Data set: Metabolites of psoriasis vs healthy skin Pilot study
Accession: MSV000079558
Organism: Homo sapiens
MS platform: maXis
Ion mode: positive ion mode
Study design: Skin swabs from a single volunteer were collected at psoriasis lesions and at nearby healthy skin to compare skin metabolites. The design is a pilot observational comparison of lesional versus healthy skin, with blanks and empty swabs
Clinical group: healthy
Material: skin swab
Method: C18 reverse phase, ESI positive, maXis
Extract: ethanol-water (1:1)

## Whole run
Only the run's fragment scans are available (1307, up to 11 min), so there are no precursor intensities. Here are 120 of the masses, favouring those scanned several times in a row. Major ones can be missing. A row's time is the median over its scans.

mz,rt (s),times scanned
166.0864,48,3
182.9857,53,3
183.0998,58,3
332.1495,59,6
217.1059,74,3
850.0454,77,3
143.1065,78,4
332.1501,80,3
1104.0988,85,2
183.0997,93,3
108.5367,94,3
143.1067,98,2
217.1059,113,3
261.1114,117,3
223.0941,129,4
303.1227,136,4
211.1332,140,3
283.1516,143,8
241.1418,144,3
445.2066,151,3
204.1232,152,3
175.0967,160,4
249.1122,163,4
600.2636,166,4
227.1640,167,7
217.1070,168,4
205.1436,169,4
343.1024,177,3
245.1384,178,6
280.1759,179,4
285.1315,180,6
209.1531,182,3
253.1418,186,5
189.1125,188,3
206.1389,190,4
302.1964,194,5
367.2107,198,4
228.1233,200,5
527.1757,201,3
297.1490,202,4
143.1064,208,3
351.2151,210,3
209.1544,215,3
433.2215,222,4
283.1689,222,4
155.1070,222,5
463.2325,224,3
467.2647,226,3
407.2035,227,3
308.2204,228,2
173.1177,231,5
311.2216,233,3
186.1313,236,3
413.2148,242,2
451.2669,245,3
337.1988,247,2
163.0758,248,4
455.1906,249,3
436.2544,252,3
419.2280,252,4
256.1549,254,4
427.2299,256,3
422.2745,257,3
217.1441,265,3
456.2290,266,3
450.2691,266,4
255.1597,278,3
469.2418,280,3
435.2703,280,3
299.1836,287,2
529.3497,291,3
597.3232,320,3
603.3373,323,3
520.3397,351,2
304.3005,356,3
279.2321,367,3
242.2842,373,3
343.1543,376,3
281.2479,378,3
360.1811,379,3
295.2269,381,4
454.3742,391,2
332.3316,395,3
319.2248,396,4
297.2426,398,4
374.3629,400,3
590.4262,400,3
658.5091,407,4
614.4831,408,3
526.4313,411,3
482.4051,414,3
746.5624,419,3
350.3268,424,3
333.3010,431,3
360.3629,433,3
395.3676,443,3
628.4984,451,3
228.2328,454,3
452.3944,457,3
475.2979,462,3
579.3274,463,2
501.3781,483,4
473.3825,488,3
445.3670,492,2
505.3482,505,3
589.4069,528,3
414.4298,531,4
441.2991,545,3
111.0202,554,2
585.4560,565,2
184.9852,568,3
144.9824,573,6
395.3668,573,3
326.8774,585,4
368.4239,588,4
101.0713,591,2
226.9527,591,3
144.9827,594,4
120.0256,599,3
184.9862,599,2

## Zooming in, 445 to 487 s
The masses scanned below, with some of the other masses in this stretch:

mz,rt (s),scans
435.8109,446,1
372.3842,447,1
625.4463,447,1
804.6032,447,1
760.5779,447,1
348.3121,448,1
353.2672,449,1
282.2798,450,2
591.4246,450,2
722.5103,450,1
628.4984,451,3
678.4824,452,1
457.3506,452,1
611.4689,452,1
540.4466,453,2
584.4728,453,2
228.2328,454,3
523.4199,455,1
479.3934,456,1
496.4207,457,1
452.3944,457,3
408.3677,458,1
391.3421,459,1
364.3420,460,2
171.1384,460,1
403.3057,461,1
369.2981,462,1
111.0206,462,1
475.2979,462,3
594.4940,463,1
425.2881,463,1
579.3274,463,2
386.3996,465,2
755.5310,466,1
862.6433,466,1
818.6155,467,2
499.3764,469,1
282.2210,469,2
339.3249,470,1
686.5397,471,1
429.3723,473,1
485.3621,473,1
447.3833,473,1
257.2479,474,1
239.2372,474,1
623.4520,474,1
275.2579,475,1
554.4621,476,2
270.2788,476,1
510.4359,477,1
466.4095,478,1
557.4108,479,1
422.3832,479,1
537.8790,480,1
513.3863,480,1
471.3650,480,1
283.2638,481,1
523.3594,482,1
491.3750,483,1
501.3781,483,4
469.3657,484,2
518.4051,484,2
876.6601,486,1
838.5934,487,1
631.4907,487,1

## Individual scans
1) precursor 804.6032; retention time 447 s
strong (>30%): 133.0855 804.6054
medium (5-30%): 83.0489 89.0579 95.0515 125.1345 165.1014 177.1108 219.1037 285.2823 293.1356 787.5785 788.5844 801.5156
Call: By mass alone: 83.0489 C5H7O+.

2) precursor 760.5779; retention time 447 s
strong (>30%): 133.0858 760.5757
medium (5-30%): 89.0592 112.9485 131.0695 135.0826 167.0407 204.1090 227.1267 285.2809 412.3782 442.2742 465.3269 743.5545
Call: Best ion formula, uncertain: C38H82NO13+.

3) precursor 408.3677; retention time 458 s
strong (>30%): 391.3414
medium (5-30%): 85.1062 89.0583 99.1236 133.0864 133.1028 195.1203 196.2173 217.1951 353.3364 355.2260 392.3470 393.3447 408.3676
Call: Best ion formula, uncertain: C22H50NO5+. This scan alone may not settle the call. Confidence 0.72.
Possible structures for C22H46O5 [M+NH4]+ (probability): 2-[2-[2-(2-tetradecoxyethoxy)ethoxy]ethoxy]ethanol, CCCCCCCCCCCCCCOCCOCCOCCOCCO: 24%; something else: 76%

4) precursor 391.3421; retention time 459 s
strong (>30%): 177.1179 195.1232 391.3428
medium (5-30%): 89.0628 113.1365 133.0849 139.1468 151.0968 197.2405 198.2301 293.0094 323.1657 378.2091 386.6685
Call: Best ion formula, uncertain: C22H47O5+. This scan alone may not settle the call.

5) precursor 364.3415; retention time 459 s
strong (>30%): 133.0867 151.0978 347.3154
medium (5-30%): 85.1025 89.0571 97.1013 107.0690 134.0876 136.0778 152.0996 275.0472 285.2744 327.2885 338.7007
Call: C20H46NO4+; most likely C20H42O4 as [M+NH4]+. No structure assigned. This scan alone may not settle the call. Confidence 0.78.
Possible structures for C20H42O4 [M+NH4]+ (probability): 2-[2-(2-tetradecoxyethoxy)ethoxy]ethanol, CCCCCCCCCCCCCCOCCOCCOCCO: 35%; something else: 65%

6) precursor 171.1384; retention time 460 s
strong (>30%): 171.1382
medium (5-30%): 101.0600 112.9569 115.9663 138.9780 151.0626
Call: C10H19O2+; most likely C10H18O2 as [M+H]+. No structure assigned.

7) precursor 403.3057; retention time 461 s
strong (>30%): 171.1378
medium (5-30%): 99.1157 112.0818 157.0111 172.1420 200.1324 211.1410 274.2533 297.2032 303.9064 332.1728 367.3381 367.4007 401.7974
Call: [M+H]+ of C22H42O6; a weak lead is Triethylene glycol bis(2-ethylhexanoate), CCCCC(CC)C(=O)OCCOCCOCCOC(=O)C(CC)CCCC or something close to it. Much of the strong signal is not assigned to this ion.

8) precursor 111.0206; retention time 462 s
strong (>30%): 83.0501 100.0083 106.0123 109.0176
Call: C2H8O3P+; most likely C2H7O3P as [M+H]+. No structure assigned. Much of the strong signal is not assigned to this ion.

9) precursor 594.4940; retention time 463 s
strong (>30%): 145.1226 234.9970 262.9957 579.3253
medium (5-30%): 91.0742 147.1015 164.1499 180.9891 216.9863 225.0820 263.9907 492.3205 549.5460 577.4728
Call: Best ion formula, uncertain: C32H68NO8+. Much of the strong signal is not assigned to this ion.

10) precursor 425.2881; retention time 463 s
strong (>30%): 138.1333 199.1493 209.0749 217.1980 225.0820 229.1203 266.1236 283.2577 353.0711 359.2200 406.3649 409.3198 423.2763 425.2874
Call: Comes out with scan 7, and together they fit one molecule, C22H42O6, as [M+H]+ there and [M+Na]+ here. The ion is then C22H42NaO6+.

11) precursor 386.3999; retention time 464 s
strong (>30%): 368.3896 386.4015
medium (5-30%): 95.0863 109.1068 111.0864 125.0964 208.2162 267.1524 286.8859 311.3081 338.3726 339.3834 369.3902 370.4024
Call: Losses from the precursor: H2O to 368.3896. By mass alone: 125.0964 C8H13O+.

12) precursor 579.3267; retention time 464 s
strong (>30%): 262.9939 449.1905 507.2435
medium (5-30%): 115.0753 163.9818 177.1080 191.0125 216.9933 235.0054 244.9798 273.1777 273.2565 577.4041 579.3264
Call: By mass alone: 115.0753 C6H11O2+.

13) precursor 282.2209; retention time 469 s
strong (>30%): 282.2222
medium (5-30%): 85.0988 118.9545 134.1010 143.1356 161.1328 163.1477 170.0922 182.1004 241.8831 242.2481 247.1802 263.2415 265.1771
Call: By mass alone: 163.1477 C12H19+, 161.1328 C12H17+.

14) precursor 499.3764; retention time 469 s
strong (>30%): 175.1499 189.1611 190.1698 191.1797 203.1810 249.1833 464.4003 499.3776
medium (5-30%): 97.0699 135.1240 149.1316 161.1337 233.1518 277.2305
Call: Tentatively Protopanaxatriol, CC(C)=CCCC(C)(O)C1CCC2(C)C1C(O)CC1C3(C)CCC(O)C(C)(C)C3C(O)CC12C (C30H52O4, [M+Na]+).

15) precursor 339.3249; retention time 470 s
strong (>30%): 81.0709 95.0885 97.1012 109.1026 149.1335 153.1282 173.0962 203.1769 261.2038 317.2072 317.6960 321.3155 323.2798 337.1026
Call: By mass alone: 97.1012 C7H13+.

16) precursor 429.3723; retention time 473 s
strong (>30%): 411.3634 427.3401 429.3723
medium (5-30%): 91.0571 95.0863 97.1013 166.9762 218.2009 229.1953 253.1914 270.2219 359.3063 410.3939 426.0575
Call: Assigned product ions: 411.3634 C29H47O+, 97.1013 C7H13+, 95.0863 C7H11+. Best ion formula, uncertain: C29H49O2+. Much of the strong signal is not assigned to this ion.

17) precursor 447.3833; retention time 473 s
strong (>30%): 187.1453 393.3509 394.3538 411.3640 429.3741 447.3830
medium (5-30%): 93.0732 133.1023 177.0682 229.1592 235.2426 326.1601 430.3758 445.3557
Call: Fragments: 429.3741 C29H49O2+, 393.3509 C29H45+, 235.2426 C17H31+. C29H51O3+; most likely C29H50O3 as [M+H]+. No structure assigned. Much of the strong signal is not assigned to this ion.

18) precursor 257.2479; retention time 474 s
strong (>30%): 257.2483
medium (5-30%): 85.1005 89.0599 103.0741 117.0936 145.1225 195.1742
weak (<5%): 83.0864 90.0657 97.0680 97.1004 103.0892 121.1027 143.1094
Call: The ion is C16H33O2+.

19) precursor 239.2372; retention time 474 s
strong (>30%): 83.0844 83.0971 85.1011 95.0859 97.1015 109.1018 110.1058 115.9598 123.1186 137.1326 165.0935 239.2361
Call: C16H31O+; most likely C16H32O2 as [M+H-H2O]+. No structure assigned. This scan alone may not settle the call. Confidence 0.89.

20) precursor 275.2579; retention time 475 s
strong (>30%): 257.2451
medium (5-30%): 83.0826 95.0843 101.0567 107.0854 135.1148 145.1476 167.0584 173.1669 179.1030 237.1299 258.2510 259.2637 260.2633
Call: The ion is C16H35O3+. This scan alone may not settle the call.

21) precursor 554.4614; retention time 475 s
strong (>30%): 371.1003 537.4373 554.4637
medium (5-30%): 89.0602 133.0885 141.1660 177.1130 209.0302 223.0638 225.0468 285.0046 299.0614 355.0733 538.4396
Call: Best ion formula, uncertain: C29H64NO8+. The call may need more than this one scan.

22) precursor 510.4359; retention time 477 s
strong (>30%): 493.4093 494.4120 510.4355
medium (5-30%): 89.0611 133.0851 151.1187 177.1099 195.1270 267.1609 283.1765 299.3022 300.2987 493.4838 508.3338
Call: [M+NH4]+ of C27H56O7; a weak lead is CCCCCCCCCCCCCCCOCCOCCOCCOCCOCCOCCO or something close to it. This scan alone may not settle the call. Confidence 0.52.

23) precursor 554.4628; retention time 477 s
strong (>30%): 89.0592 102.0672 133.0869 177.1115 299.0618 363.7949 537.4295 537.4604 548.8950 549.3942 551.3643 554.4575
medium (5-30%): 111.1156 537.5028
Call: By mass alone: 89.0592 C4H9O2+. Often a marker: 89.0592 (polyethylene glycol unit); isomers are possible.

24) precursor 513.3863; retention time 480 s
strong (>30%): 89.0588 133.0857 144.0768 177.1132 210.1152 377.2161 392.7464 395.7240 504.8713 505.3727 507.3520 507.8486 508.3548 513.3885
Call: By mass alone: 144.0768 C5H10N3O2+, 133.0857 C6H13O3+. Often a marker: 133.0857 (polyethylene glycol unit); isomers are possible.

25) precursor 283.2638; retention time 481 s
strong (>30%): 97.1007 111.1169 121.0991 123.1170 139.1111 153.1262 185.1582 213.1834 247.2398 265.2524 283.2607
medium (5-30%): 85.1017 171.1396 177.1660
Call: The ion is C18H35O2+.

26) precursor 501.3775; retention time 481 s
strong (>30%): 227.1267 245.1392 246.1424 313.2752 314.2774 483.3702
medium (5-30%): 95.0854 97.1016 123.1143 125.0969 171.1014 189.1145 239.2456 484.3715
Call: Best ion formula, uncertain: C28H53O7+. This ion alone may not settle the call.

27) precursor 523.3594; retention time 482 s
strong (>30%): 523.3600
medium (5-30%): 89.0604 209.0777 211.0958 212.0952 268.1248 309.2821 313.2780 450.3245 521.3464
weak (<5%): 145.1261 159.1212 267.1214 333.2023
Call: Best ion formula, uncertain: C28H52NaO7+. This ion alone may not settle the call.

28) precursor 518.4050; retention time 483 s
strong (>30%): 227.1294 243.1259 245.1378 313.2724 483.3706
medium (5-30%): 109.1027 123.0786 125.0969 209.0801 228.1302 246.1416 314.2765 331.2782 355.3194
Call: The ion is C28H56NO7+. This scan alone may not settle the call. Confidence 0.98.

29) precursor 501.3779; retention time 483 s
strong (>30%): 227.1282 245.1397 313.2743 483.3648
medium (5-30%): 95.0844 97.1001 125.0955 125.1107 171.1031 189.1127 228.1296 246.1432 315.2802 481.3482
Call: The ion is C28H53O7+. This ion alone may not settle the call.

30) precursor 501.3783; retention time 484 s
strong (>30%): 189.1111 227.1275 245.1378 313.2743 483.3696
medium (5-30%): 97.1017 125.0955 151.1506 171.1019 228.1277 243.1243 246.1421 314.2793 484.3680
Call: Best ion formula, uncertain: C28H53O7+.

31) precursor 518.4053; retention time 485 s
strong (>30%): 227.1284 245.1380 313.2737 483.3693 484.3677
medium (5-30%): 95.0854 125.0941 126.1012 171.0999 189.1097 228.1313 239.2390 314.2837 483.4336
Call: Best ion formula, uncertain: C28H56NO7+.

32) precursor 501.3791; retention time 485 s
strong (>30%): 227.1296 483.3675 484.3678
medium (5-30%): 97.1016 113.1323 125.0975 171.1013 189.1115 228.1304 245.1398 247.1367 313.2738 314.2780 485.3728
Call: The ion is C28H53O7+. This ion alone may not settle the call.

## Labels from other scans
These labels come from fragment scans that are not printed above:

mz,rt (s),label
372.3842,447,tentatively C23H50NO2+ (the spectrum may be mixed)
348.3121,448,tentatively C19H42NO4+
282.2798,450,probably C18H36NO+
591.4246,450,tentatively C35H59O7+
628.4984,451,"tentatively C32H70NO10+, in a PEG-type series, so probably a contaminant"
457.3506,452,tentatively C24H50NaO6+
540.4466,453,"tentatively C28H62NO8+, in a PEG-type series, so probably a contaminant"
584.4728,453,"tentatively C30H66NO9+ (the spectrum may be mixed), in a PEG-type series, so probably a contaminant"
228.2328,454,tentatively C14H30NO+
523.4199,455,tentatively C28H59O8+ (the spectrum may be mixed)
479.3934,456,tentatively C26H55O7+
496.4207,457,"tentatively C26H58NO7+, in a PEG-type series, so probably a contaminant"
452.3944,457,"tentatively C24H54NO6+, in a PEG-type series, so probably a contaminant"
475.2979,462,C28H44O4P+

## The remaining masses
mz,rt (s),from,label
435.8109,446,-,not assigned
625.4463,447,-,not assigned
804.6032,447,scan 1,not assigned
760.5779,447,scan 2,tentatively C38H82NO13+
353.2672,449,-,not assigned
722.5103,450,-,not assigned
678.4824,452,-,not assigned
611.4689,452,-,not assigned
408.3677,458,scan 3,"tentatively C22H50NO5+, in a PEG-type series, so probably a contaminant"
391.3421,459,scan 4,tentatively C22H47O5+
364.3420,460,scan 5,"probably C20H42O4 [M+NH4]+, in a PEG-type series, so probably a contaminant"
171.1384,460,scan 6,probably C10H18O2 [M+H]+
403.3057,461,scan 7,"tentatively Triethylene glycol bis(2-ethylhexanoate) or an isomer, C22H42O6 [M+H]+ (the spectrum may be mixed), usually a lab contaminant"
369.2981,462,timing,"probably [M+Na]+ of the molecule that gives 364.3420 (C20H42O4), in a PEG-type series, so probably a contaminant"
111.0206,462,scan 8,probably C2H7O3P [M+H]+ (the spectrum may be mixed)
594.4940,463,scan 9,tentatively C32H68NO8+ (the spectrum may be mixed)
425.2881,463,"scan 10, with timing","probably [M+Na]+ of the molecule that gives 403.3057 (tentatively Triethylene glycol bis(2-ethylhexanoate) or an isomer), usually a lab contaminant"
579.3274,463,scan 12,not assigned
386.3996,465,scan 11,not assigned
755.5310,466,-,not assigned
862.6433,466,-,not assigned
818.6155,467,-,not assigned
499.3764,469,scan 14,"tentatively Protopanaxatriol, C30H52O4 [M+Na]+"
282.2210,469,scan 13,not assigned
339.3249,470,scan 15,not assigned
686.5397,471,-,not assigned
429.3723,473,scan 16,tentatively C29H49O2+ (the spectrum may be mixed)
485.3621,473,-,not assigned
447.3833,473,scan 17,probably C29H50O3 [M+H]+ (the spectrum may be mixed)
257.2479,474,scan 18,probably C16H33O2+
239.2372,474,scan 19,probably C16H32O2 [M+H-H2O]+
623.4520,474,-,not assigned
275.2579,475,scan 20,probably C16H35O3+
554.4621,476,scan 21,tentatively C29H64NO8+
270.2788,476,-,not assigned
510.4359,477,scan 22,"tentatively CCCCCCCCCCCCCCCOCCOCCOCCOCCOCCOCCO or an isomer, C27H56O7 [M+NH4]+, usually a lab contaminant"
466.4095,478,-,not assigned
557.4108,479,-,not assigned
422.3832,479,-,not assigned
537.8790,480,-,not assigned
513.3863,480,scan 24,not assigned
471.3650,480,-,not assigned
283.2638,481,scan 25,probably C18H35O2+
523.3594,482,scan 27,tentatively C28H52NaO7+
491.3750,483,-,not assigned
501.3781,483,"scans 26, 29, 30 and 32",tentatively C28H53O7+
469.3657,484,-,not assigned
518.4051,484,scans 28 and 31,probably C28H56NO7+
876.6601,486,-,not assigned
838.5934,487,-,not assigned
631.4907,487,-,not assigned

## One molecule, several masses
- At 460 s, 2 masses probably come from one molecule, C20H42O4, in a PEG-type series, so probably a contaminant: 364.3420 [M+NH4]+ and 369.2981 [M+Na]+.
- At 461 s, 2 masses probably come from one molecule, tentatively Triethylene glycol bis(2-ethylhexanoate) or an isomer (C22H42O6), usually a lab contaminant: 403.3057 [M+H]+ and 425.2881 [M+Na]+.